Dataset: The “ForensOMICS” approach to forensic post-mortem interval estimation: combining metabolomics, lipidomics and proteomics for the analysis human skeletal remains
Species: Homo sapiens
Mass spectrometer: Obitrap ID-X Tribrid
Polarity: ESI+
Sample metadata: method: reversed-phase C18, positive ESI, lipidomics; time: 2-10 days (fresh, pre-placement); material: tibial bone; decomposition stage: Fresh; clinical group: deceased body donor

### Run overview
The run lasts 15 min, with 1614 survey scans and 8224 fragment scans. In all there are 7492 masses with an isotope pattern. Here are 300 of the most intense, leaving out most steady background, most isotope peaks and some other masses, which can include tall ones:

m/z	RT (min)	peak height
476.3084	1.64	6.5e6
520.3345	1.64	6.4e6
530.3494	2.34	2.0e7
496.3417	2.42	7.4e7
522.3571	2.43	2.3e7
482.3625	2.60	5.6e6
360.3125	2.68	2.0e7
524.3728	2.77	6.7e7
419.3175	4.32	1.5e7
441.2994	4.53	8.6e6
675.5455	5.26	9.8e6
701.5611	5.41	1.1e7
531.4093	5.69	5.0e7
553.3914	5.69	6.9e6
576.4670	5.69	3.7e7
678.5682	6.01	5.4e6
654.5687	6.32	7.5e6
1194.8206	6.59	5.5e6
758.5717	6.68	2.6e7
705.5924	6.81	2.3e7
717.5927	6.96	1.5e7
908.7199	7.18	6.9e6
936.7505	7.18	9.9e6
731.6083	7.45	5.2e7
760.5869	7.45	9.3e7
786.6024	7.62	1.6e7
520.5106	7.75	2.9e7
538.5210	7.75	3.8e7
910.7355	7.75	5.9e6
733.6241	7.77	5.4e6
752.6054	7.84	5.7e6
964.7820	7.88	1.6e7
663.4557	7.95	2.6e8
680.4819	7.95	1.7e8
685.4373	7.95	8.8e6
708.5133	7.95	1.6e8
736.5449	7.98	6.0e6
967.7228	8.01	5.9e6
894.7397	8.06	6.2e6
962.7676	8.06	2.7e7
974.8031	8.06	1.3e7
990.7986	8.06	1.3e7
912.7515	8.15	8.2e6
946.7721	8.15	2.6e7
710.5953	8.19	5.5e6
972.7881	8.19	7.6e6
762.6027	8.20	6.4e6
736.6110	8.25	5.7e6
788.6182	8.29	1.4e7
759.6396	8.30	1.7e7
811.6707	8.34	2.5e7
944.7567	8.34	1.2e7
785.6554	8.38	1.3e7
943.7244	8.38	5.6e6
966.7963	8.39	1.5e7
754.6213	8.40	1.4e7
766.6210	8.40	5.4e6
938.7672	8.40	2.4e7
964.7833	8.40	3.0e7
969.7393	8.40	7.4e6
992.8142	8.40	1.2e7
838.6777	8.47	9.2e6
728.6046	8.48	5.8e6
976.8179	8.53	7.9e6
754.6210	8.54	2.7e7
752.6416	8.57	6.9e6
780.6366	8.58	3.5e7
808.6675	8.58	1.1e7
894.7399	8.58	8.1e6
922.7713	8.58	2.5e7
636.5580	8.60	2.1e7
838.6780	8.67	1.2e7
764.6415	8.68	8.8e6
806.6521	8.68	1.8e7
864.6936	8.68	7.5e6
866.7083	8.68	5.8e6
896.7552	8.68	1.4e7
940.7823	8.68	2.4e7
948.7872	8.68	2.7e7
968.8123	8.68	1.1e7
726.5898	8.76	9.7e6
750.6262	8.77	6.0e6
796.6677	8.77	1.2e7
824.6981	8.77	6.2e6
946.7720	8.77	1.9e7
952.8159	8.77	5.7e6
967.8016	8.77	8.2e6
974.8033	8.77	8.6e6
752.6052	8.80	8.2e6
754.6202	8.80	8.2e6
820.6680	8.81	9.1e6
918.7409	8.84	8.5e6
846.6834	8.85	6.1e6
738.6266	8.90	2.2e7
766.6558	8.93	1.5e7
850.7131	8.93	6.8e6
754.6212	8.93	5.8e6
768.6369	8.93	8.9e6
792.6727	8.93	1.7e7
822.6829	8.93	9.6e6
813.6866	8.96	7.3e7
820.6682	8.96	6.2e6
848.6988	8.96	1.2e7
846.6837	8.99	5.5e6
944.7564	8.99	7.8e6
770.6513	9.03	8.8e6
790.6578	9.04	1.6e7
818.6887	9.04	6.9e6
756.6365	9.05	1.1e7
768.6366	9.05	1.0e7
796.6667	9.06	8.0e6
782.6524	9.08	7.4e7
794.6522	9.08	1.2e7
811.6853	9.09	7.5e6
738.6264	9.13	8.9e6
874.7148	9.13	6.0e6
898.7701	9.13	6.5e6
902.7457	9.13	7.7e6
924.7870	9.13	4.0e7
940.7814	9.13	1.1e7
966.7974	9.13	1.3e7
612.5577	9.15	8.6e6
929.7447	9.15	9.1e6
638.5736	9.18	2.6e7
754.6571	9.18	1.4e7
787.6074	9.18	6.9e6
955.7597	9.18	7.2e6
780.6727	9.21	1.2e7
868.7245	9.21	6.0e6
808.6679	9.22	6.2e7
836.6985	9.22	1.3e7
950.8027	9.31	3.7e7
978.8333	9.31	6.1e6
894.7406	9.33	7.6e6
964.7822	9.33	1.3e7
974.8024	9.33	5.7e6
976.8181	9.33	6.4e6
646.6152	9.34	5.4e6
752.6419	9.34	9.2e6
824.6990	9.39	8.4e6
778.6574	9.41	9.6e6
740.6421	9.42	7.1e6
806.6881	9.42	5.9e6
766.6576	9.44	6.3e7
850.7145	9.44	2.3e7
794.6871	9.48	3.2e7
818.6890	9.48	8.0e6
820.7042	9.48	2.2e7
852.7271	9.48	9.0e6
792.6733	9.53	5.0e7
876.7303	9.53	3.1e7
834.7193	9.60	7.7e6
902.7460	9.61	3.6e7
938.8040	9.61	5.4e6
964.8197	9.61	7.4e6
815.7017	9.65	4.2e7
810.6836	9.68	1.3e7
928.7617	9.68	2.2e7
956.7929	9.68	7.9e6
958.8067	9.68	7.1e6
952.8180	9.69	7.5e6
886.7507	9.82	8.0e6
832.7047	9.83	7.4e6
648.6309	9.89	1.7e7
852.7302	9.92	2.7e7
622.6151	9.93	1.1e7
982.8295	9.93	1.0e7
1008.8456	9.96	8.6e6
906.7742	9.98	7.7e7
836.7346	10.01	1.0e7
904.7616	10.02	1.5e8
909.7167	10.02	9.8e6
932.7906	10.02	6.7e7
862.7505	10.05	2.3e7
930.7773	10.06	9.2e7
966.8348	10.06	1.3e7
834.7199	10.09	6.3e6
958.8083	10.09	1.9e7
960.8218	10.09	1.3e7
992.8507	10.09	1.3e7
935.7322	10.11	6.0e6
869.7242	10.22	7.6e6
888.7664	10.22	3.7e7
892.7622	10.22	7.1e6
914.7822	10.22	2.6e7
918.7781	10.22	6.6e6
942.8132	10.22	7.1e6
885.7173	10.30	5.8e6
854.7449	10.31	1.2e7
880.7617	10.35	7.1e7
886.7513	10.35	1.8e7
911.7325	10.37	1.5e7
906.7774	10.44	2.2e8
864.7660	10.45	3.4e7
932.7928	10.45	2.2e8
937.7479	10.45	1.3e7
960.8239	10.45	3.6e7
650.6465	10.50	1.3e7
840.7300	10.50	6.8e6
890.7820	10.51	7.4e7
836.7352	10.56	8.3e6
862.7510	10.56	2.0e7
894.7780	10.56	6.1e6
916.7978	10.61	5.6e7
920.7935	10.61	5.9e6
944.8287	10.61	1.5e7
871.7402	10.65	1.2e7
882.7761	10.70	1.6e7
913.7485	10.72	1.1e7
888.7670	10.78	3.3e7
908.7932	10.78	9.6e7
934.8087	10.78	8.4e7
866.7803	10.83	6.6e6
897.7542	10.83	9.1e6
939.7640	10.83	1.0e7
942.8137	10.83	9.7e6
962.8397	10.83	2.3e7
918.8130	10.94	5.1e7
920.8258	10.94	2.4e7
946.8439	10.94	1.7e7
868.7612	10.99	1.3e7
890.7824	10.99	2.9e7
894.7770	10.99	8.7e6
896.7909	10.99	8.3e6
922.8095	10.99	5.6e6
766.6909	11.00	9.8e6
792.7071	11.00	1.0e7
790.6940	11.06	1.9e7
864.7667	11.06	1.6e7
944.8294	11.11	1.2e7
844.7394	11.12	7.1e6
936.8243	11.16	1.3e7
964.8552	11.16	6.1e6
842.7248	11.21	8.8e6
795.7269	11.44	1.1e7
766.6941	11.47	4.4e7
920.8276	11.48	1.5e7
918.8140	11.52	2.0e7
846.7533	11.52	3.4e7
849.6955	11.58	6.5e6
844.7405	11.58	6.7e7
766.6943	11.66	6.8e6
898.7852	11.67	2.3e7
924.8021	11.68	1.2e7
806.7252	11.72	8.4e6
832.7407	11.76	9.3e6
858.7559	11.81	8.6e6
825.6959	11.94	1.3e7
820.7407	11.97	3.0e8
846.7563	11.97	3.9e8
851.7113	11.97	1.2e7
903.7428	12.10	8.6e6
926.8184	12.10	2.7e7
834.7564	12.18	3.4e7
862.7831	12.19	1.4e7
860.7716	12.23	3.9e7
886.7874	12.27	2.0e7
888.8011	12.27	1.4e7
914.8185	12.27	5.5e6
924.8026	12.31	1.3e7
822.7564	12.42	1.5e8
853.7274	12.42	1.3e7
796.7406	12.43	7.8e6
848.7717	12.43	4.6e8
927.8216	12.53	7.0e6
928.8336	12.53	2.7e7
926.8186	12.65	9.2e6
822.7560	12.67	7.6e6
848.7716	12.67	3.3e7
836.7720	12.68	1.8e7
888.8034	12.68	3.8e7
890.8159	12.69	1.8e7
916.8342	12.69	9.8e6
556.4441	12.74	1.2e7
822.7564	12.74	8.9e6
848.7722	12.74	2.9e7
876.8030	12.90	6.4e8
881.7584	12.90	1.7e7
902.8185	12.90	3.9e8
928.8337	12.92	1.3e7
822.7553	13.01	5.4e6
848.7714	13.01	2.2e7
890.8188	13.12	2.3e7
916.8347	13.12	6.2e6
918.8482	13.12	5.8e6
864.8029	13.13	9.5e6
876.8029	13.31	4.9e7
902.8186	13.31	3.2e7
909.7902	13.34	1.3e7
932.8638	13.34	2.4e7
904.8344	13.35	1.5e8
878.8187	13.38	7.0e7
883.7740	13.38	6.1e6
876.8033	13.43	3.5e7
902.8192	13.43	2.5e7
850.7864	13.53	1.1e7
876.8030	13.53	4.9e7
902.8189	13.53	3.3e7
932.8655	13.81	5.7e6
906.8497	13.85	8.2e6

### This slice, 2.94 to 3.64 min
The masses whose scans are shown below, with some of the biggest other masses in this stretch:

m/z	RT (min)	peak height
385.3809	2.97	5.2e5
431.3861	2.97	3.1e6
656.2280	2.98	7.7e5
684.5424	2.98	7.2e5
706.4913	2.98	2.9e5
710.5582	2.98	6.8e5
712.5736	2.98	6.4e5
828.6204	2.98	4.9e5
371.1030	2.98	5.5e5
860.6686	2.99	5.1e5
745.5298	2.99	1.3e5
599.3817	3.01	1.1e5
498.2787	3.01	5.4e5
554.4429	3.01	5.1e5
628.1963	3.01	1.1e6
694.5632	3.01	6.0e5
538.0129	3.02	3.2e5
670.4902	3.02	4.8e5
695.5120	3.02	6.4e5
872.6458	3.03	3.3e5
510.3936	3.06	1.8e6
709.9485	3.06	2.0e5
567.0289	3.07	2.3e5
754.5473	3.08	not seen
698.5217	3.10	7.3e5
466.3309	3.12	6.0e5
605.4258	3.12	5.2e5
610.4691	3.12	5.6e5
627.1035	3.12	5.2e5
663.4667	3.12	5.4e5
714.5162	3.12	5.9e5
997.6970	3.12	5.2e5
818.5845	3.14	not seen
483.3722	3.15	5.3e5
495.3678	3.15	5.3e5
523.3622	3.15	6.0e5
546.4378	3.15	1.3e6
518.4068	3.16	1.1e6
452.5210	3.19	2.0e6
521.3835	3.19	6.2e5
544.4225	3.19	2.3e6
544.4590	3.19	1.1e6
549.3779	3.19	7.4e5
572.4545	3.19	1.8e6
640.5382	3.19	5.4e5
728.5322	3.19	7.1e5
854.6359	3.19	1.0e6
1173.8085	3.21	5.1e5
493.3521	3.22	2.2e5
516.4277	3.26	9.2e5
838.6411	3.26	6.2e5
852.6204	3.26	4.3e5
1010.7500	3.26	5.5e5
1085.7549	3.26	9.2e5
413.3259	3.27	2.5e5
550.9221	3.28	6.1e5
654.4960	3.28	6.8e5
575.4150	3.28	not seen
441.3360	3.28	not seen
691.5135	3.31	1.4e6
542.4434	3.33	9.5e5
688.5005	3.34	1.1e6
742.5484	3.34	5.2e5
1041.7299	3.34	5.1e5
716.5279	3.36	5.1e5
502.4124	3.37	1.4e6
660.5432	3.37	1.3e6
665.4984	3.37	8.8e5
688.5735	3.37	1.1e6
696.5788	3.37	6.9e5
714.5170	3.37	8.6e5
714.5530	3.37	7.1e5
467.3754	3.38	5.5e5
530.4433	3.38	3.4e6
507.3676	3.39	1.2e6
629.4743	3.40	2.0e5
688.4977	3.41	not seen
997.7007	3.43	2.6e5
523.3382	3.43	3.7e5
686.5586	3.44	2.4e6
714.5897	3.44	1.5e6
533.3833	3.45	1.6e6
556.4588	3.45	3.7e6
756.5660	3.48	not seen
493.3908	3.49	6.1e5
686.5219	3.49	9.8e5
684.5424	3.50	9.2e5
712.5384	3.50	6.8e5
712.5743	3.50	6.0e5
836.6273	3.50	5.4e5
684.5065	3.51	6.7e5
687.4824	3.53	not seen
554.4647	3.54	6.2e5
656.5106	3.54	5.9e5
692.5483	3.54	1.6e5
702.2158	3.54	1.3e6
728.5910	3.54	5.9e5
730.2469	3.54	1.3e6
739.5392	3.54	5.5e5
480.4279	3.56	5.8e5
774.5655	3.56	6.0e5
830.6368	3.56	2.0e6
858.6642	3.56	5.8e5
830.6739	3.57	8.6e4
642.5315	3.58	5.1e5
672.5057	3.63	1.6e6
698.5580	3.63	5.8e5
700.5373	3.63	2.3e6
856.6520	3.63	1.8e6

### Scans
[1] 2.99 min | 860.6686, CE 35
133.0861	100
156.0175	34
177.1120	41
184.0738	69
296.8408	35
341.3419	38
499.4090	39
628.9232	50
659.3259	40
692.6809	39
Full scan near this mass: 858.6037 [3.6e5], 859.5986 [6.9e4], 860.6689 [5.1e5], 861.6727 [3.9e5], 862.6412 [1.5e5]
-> Unknown.

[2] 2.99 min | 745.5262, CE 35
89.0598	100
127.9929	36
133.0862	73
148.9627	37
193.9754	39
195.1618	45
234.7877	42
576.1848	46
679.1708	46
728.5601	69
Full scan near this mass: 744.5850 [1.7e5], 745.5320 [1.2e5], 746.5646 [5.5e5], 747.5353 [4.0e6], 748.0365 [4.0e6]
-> Fragments with one fitting formula: 89.0598 C4H9O2+. Possible markers: 89.0598 (polyethylene glycol unit).

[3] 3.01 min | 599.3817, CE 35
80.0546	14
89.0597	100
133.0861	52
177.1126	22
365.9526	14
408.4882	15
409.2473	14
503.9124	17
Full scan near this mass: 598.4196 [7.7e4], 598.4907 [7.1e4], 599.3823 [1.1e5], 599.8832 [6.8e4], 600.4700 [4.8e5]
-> Ranked ion formulas (unconfirmed): C32H55O10+, score 0.17. Fragments with one fitting formula: 89.0597 C4H9O2+. Possible markers: 89.0597 (polyethylene glycol unit).

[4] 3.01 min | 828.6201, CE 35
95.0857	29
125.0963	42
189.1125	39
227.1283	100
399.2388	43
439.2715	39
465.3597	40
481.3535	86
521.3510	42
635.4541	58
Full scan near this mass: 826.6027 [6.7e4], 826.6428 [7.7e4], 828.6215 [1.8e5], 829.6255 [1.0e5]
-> Tentative composition C46H86NO11+.
Assigned peaks:
- m/z 95.0857 C7H11+
- m/z 125.0963 C8H13O+
- m/z 189.1125 C9H17O4+
- m/z 227.1283 C12H19O4+
- m/z 399.2388 C21H35O7+
- m/z 439.2715 C27H37NO4+•
- m/z 465.3597 C28H49O5+
- m/z 481.3535 C28H49O6+

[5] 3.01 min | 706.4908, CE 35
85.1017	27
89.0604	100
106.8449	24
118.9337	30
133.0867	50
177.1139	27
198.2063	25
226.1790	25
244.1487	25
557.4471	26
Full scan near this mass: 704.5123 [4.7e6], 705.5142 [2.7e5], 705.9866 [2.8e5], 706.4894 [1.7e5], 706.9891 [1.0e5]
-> Fragments with one fitting formula: 89.0604 C4H9O2+, 85.1017 C6H13+. Possible markers: 89.0604 (polyethylene glycol unit). The spectrum may be mixed.

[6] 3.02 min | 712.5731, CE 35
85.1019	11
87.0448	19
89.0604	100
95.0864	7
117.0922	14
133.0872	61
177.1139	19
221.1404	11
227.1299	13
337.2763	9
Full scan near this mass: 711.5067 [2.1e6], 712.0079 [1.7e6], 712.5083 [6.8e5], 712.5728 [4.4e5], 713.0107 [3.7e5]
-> Fragments with one fitting formula: 89.0604 C4H9O2+, 87.0448 C4H7O2+, 85.1019 C6H13+. Possible markers: 89.0604 (polyethylene glycol unit). The spectrum may be mixed.

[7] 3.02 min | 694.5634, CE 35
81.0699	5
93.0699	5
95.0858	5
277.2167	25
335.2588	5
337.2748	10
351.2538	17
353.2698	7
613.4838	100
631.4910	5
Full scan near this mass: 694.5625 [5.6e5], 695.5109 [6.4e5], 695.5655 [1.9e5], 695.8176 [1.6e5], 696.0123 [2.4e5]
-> Tentative composition C41H76NO7+.
Assigned peaks:
- m/z 81.0699 C6H9+
- m/z 93.0699 C7H9+
- m/z 95.0858 C7H11+
- m/z 277.2167 C18H29O2+
- m/z 335.2588 C21H35O3+
- m/z 337.2748 C21H37O3+
- m/z 351.2538 C21H35O4+
- m/z 353.2698 C21H37O4+
- m/z 613.4838 C39H65O5+

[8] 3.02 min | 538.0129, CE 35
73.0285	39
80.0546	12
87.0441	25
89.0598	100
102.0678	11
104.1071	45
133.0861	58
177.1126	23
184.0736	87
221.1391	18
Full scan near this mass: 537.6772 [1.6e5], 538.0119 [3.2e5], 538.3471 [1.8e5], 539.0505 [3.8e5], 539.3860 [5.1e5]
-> Fragments with one fitting formula: 104.1071 C5H14NO+, 89.0598 C4H9O2+, 87.0441 C4H7O2+, 73.0285 C3H5O2+. Possible markers: 104.1071 (choline), 89.0598 (polyethylene glycol unit). The spectrum may be mixed.

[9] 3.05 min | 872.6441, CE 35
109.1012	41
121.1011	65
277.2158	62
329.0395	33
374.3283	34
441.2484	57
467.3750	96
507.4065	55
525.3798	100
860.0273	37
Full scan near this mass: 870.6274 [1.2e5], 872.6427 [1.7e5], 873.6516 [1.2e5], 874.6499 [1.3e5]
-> Fragments with one fitting formula: 121.1011 C9H13+, 109.1012 C8H13+.

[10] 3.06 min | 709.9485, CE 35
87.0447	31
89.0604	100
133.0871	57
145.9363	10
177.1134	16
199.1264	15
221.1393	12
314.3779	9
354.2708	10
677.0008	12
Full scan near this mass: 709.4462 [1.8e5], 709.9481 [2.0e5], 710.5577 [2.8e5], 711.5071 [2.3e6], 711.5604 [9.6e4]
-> Fragments with one fitting formula: 89.0604 C4H9O2+, 87.0447 C4H7O2+. Possible markers: 89.0604 (polyethylene glycol unit). The spectrum may be mixed.

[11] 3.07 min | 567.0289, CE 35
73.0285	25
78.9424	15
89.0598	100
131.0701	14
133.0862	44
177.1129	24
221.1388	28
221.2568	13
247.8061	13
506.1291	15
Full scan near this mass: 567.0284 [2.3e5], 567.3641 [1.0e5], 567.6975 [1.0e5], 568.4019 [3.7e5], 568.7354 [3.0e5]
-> Fragments with one fitting formula: 89.0598 C4H9O2+, 73.0285 C3H5O2+. Possible markers: 89.0598 (polyethylene glycol unit).

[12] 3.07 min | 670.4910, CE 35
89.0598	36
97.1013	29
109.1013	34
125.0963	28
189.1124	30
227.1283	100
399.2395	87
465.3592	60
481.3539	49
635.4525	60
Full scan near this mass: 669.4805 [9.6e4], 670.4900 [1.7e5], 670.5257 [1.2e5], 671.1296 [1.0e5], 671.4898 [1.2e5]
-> Tentative composition C37H68NO9+. The spectrum may be mixed.
Assigned peaks:
- m/z 97.1013 C7H13+
- m/z 109.1013 C8H13+
- m/z 125.0963 C8H13O+
- m/z 189.1124 C9H17O4+
- m/z 227.1283 C12H19O4+
- m/z 399.2395 C21H35O7+
- m/z 465.3592 C28H49O5+
- m/z 481.3539 C28H49O6+
- m/z 635.4525 C37H63O8+

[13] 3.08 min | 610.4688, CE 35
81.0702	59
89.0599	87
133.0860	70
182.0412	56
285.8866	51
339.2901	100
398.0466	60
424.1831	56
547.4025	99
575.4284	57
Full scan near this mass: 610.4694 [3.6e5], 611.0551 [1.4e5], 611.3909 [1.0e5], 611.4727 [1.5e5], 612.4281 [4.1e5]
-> Tentative composition C32H66NO9+. The selected precursor is its M+2 isotope peak.

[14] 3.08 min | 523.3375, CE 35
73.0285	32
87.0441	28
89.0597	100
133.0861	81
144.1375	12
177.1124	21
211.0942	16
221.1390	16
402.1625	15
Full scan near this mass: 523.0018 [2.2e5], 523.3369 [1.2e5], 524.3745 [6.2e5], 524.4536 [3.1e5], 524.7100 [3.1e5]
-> Fragments with one fitting formula: 89.0597 C4H9O2+, 87.0441 C4H7O2+, 73.0285 C3H5O2+. Possible markers: 89.0597 (polyethylene glycol unit). The spectrum may be mixed.

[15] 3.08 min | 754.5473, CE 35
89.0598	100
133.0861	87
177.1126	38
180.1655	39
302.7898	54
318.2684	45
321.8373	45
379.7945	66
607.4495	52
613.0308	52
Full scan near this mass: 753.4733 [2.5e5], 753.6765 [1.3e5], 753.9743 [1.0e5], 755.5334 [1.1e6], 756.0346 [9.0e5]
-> Tentative composition C42H76NO10+. Much of the strong signal is not assigned to this ion.

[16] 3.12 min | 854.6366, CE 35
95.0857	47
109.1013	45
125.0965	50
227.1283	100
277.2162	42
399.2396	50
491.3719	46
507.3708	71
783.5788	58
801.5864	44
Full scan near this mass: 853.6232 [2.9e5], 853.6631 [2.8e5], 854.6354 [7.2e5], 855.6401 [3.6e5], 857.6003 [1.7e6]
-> Fragments with one fitting formula: 125.0965 C8H13O+, 109.1013 C8H13+, 95.0857 C7H11+.

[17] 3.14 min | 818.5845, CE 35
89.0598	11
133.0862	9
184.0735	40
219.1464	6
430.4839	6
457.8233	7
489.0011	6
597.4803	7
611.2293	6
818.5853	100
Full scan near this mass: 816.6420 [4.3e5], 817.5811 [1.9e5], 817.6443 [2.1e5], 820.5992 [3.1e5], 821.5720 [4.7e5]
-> A weak lead: PC 36:3;O2, C44H82NO10P, [M+H]+. The selected precursor is its M+2 isotope peak.

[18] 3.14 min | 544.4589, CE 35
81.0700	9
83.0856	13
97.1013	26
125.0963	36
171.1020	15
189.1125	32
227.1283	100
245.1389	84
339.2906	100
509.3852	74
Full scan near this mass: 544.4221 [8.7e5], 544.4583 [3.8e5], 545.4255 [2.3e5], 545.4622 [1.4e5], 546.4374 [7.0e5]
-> Ranked ion formulas (unconfirmed): C31H62NO6+, score 0.91. If right, neutral C31H58O6, [M+NH4]+. Assuming C31H62NO6+: fragment formulas: 339.2906 C21H39O3+, 245.1389 C12H21O5+, 227.1283 C12H19O4+, 189.1125 C9H17O4+, 171.1020 C9H15O3+, 125.0963 C8H13O+, 97.1013 C7H13+, 83.0856 C6H11+, 81.0700 C6H9+. The spectrum may be mixed.

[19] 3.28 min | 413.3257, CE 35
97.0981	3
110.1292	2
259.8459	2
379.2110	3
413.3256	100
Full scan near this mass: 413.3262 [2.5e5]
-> The ion is C22H46NaO5+. This ion alone may not settle the call.

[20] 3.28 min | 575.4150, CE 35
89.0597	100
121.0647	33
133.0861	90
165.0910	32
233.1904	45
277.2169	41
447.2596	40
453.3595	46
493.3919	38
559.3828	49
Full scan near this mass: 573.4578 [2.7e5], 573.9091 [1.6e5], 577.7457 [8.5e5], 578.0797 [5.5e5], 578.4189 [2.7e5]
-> Ranked ion formulas (unconfirmed): C31H59O9+, score 0.09. Fragments with one fitting formula: 121.0647 C8H9O+, 89.0597 C4H9O2+. Possible markers: 89.0597 (polyethylene glycol unit).

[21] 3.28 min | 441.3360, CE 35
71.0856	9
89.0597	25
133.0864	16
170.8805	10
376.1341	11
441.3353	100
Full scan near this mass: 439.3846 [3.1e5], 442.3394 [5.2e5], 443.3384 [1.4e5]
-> Tentative composition C29H45O3+. A better scan would help confirm this.
Assigned peaks:
- m/z 71.0856 C5H11+
- m/z 441.3353 C29H45O3+ (precursor)

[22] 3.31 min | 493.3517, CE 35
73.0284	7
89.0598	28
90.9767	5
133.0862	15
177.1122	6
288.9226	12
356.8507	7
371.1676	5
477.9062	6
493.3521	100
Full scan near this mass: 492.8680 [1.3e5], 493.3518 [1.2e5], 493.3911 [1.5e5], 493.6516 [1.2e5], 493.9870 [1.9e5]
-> Fragments with one fitting formula: 89.0598 C4H9O2+, 73.0284 C3H5O2+. Possible markers: 89.0598 (polyethylene glycol unit). The spectrum may be mixed.

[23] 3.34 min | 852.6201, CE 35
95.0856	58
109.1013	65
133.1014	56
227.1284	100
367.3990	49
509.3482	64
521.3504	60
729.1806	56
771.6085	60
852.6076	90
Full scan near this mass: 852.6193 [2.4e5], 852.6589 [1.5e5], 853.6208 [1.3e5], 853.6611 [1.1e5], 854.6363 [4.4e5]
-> Fragments with one fitting formula: 109.1013 C8H13+, 95.0856 C7H11+.

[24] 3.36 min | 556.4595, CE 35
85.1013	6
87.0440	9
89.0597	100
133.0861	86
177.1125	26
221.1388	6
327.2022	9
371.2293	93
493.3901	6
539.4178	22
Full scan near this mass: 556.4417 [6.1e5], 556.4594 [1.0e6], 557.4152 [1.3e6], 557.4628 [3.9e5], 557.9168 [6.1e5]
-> Fragments with one fitting formula: 89.0597 C4H9O2+, 87.0440 C4H7O2+, 85.1013 C6H13+. Possible markers: 89.0597 (polyethylene glycol unit).

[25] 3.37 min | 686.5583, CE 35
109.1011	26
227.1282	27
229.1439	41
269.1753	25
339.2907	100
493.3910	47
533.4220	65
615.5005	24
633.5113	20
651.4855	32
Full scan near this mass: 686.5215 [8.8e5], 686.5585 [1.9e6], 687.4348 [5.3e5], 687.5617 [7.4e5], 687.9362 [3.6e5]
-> Tentative composition C39H76NO8+.
Assigned peaks:
- m/z 109.1011 C8H13+
- m/z 227.1282 C12H19O4+
- m/z 229.1439 C12H21O4+
- m/z 269.1753 C15H25O4+
- m/z 339.2907 C21H39O3+
- m/z 615.5005 C39H67O5+
- m/z 633.5113 C39H69O6+

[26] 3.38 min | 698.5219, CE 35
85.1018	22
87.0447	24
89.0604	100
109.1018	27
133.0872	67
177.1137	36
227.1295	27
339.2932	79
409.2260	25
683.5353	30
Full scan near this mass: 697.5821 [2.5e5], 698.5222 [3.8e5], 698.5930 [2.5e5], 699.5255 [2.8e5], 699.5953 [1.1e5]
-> Fragments with one fitting formula: 109.1018 C8H13+, 89.0604 C4H9O2+, 87.0447 C4H7O2+, 85.1018 C6H13+. Possible markers: 89.0604 (polyethylene glycol unit).

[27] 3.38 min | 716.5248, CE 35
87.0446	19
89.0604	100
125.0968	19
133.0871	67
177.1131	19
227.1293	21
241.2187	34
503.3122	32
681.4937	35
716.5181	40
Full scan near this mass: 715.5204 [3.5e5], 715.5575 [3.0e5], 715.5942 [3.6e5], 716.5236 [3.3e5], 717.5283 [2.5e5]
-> Tentative composition C39H75NO8P+.
Assigned peaks:
- m/z 87.0446 C4H7O2+
- m/z 125.0968 C8H13O+
- m/z 503.3122 C26H48O7P+
- m/z 716.5181 C39H75NO8P+ (precursor)

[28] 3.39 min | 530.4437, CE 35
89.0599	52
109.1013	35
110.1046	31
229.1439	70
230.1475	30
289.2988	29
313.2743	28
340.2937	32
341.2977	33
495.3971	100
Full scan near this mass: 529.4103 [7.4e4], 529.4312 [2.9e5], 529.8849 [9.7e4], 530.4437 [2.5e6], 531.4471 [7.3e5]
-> Tentative composition C30H60NO6+. A better scan would help confirm this. Much of the strong signal is not assigned to this ion.

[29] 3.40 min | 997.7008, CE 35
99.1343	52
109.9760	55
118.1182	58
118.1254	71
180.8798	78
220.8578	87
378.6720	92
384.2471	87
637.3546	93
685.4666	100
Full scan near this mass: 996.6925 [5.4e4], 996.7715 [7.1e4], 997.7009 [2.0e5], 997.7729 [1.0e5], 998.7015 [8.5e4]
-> The ion is C50H102NaO17+. This ion alone may not settle the call. Much of the strong signal is not assigned to this ion.

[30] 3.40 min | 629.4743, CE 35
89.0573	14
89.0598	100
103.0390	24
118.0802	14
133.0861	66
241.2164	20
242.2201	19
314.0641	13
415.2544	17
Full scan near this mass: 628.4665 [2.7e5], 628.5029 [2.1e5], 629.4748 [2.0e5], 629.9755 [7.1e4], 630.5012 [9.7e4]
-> Fragments with one fitting formula: 103.0390 C4H7O3+, 89.0598 C4H9O2+. Possible markers: 89.0598 (polyethylene glycol unit).

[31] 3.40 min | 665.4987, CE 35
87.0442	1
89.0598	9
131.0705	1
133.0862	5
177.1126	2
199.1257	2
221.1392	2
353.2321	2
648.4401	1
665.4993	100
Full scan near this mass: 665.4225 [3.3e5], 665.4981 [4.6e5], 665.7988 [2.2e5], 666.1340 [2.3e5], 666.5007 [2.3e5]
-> Tentative composition C37H70NaO8+. The spectrum may be mixed.
Assigned peaks:
- m/z 87.0442 C4H7O2+
- m/z 131.0705 C6H11O3+
- m/z 353.2321 C20H33O5+
- m/z 665.4993 C37H70NaO8+ (precursor)

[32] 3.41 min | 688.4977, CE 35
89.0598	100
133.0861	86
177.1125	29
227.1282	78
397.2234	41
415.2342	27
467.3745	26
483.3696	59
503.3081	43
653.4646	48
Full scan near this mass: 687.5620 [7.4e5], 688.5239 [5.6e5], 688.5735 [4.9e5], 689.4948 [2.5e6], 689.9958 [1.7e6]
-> The ion is C37H70NO10+. A better scan would help confirm this.
Assigned peaks:
- m/z 227.1282 C12H19O4+
- m/z 415.2342 C21H35O8+
- m/z 467.3745 C28H51O5+
- m/z 483.3696 C28H51O6+
- m/z 503.3081 C25H45NO9+•
- m/z 653.4646 C37H65O9+

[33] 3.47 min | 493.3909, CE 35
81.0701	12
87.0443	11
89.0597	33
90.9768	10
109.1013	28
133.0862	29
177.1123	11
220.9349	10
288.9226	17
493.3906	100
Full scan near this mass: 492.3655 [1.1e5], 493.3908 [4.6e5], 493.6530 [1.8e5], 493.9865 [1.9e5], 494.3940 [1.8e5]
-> Tentative composition C30H53O5+. May be an in-source fragment. The spectrum may be mixed.
Assigned peaks:
- m/z 81.0701 C6H9+
- m/z 87.0443 C4H7O2+
- m/z 109.1013 C8H13+
- m/z 493.3906 C30H53O5+ (precursor)

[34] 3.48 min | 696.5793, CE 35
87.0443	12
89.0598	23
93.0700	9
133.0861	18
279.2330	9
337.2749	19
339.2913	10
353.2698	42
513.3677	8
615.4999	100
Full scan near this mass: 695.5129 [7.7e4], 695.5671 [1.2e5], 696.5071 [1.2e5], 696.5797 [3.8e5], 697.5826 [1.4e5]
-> C41H78NO7+; most likely C41H74O7 as [M+NH4]+. No structure assigned.
Assigned peaks:
- m/z 87.0443 C4H7O2+
- m/z 93.0700 C7H9+
- m/z 279.2330 C18H31O2+
- m/z 337.2749 C21H37O3+
- m/z 339.2913 C24H37N+•
- m/z 353.2698 C21H37O4+
- m/z 615.4999 C39H67O5+

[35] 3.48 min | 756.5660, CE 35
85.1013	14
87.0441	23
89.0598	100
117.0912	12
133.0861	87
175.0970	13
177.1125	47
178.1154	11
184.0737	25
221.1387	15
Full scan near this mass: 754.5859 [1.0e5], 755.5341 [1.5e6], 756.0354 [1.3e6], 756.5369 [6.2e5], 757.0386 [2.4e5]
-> Ranked ion formulas (unconfirmed): C42H78NO10+, score 0.11. Fragments with one fitting formula: 117.0912 C6H13O2+, 89.0598 C4H9O2+, 87.0441 C4H7O2+, 85.1013 C6H13+. Possible markers: 89.0598 (polyethylene glycol unit).

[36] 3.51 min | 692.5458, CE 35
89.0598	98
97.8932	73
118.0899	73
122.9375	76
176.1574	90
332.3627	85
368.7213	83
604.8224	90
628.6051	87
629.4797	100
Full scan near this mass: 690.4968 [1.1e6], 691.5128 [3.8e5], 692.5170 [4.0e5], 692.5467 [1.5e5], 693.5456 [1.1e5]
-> Tentative composition C41H74NO7+. A better scan would help confirm this. The spectrum may be mixed.

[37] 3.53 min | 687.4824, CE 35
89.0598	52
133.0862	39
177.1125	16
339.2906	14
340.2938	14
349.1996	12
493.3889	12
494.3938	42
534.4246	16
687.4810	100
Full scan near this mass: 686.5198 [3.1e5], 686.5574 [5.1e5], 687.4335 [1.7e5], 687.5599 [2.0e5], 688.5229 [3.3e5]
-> Fragments with one fitting formula: 89.0598 C4H9O2+. Possible markers: 89.0598 (polyethylene glycol unit).

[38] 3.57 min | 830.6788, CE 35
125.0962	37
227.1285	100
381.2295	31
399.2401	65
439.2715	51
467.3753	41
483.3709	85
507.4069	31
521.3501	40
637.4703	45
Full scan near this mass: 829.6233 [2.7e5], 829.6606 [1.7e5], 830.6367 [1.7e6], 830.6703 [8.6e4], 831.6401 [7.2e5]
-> Fragments with one fitting formula: 125.0962 C8H13O+.

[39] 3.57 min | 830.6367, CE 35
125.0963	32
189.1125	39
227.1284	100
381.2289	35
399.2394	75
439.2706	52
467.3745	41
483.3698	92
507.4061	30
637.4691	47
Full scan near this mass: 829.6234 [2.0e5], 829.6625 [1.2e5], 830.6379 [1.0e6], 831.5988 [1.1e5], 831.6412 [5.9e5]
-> Tentative composition C46H88NO11+.
Assigned peaks:
- m/z 125.0963 C8H13O+
- m/z 189.1125 C9H17O4+
- m/z 227.1284 C12H19O4+
- m/z 381.2289 C21H33O6+
- m/z 399.2394 C21H35O7+
- m/z 439.2706 C24H39O7+
- m/z 467.3745 C28H51O5+
- m/z 483.3698 C28H51O6+
- m/z 507.4061 C31H55O5+

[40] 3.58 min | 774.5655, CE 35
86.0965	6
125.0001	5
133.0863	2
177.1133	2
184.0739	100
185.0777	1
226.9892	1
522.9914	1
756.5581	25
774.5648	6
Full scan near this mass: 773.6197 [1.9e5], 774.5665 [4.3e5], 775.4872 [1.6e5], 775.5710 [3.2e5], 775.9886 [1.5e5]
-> Probably PC 34:2;O, C42H80NO9P, as [M+H]+.
Assigned peaks:
- m/z 86.0965 C5H12N+
- m/z 125.0001 C2H6O4P+
- m/z 184.0739 C5H15NO4P+
- m/z 774.5648 C42H81NO9P+ (precursor)

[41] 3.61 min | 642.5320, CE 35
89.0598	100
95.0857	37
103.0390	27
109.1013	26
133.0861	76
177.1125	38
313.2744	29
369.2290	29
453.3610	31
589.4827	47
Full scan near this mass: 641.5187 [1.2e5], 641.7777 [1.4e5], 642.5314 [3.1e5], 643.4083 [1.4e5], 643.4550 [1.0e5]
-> C37H72NO7+; most likely C37H68O7 as [M+NH4]+. No structure assigned.
Chance of each structure for C37H68O7 [M+NH4]+:
- 7% CCCCCCCCCCCCC(O)C1CCC(C(O)CCCCCCC(O)CCCCCC2CC(CC(C)=O)C(=O)O2)O1
- 5% CCCCCCC(O)CCCC(O)C1CCC(C2CCC(C(O)CCCCCCCCCCCCC3CC(C)OC3=O)O2)O1
- 4% CCCCCCCCCCCCCCC(O)C1CCC(C(O)CCCCC(O)CCCCCC2CC(CC(C)=O)C(=O)O2)O1
- 4% annoglacin B, CCCCCCCCCCCCC(O)C1CCC(C(O)CCCCC(O)CCCCCCCC(O)CC2=CC(C)OC2=O)O1
- 3% Squamoxinone, CCCCCCCCCCCCC(O)C1CCC(C(O)CCCCCC(O)CCCCCCC2CC(CC(C)=O)C(=O)O2)O1
- 77% something else
Assigned peaks:
- m/z 95.0857 C7H11+
- m/z 103.0390 C4H7O3+
- m/z 109.1013 C8H13+
- m/z 313.2744 C19H37O3+
- m/z 589.4827 C37H65O5+

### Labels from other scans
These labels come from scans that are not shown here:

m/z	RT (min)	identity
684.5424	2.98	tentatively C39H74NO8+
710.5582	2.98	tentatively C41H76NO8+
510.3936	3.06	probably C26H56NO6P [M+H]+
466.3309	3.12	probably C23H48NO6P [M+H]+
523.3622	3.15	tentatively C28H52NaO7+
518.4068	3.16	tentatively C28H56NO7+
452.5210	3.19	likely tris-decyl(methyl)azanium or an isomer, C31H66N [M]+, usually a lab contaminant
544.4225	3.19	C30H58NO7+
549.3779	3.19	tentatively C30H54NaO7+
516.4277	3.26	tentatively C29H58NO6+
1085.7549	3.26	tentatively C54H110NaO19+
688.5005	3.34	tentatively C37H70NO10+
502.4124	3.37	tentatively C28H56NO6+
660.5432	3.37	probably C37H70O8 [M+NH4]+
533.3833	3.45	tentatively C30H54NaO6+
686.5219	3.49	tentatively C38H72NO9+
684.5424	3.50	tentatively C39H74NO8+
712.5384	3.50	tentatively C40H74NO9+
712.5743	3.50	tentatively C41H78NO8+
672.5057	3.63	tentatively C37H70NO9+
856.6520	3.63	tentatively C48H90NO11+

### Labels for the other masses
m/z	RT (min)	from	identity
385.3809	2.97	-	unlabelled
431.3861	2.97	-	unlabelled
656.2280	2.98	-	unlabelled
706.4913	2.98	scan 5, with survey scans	probably an isotope peak of 705.9872
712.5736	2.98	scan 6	unlabelled
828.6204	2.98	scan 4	tentatively C46H86NO11+
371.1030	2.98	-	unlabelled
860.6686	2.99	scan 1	unlabelled
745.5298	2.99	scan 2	unlabelled
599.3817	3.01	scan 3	unlabelled
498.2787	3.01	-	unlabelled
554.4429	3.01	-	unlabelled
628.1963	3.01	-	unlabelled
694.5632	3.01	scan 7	tentatively C41H76NO7+
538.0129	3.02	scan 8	unlabelled
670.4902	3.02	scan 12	tentatively C37H68NO9+ (the spectrum may be mixed)
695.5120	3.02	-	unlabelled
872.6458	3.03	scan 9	unlabelled
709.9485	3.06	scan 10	unlabelled
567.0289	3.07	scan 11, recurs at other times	unlabelled (perhaps background, or a peak's tail)
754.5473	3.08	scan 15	tentatively C42H76NO10+ (the spectrum may be mixed) (not in the survey scan, so doubtful)
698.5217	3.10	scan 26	unlabelled
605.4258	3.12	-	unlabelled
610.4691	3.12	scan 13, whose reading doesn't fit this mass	unlabelled
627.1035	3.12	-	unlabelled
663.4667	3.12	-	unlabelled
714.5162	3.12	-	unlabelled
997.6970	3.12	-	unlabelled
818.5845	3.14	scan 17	perhaps an isotope peak of C44H83NO10P+ (not in the survey scan, so doubtful)
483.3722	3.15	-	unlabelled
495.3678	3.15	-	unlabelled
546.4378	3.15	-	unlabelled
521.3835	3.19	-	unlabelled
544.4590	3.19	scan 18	unlabelled
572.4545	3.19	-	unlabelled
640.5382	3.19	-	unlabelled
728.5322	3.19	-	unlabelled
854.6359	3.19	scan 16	unlabelled
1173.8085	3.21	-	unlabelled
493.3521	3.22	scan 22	unlabelled
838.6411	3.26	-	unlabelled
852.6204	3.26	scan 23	unlabelled
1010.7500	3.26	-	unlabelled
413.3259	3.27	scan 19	probably C22H46NaO5+
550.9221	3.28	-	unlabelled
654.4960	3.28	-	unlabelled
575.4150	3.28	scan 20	unlabelled
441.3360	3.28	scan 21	tentatively C29H45O3+ (not in the survey scan, so doubtful)
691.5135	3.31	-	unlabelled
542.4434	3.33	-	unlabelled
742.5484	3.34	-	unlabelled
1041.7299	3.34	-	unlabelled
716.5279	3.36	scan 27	tentatively C39H75NO8P+
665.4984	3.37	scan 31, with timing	probably [M+Na]+ of the molecule that gives 660.5432 (C37H70O8)
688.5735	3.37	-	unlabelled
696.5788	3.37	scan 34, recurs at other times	probably C41H74O7 [M+NH4]+ (perhaps background, or a peak's tail)
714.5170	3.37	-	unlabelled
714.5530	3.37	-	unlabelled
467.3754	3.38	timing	probably [M+H-H2O]+ of the molecule that gives 502.4124 (tentatively C28H52O6)
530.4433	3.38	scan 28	tentatively C30H60NO6+ (the spectrum may be mixed)
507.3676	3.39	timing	probably [M+Na]+ of the molecule that gives 502.4124 (tentatively C28H52O6)
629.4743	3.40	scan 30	unlabelled
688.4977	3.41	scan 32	probably C37H70NO10+ (not in the survey scan, so doubtful)
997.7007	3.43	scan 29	probably C50H102NaO17+ (the spectrum may be mixed)
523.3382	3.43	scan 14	unlabelled
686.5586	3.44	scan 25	tentatively C39H76NO8+
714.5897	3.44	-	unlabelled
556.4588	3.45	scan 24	unlabelled
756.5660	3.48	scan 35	unlabelled
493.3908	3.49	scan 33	tentatively C30H53O5+ (the spectrum may be mixed)
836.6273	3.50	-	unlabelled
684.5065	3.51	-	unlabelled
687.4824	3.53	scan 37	unlabelled
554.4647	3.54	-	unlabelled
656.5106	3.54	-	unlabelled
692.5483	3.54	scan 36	tentatively C41H74NO7+ (the spectrum may be mixed)
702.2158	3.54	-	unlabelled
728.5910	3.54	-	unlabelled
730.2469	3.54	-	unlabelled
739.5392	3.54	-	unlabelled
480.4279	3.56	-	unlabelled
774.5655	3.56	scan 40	likely PC 34:2;O, C42H80NO9P [M+H]+
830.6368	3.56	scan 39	tentatively C46H88NO11+
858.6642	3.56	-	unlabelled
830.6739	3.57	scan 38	unlabelled
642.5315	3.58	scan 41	probably C37H68O7 [M+NH4]+
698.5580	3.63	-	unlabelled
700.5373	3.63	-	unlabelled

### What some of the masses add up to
- At 3.37 min, 2 masses probably come from one molecule, C37H70O8: 660.5432 [M+NH4]+ and 665.4984 [M+Na]+.
- At 3.37 min, 3 masses probably come from one molecule, C28H52O6: 502.4124 [M+NH4]+, 507.3676 [M+Na]+ and 467.3754 [M+H-H2O]+.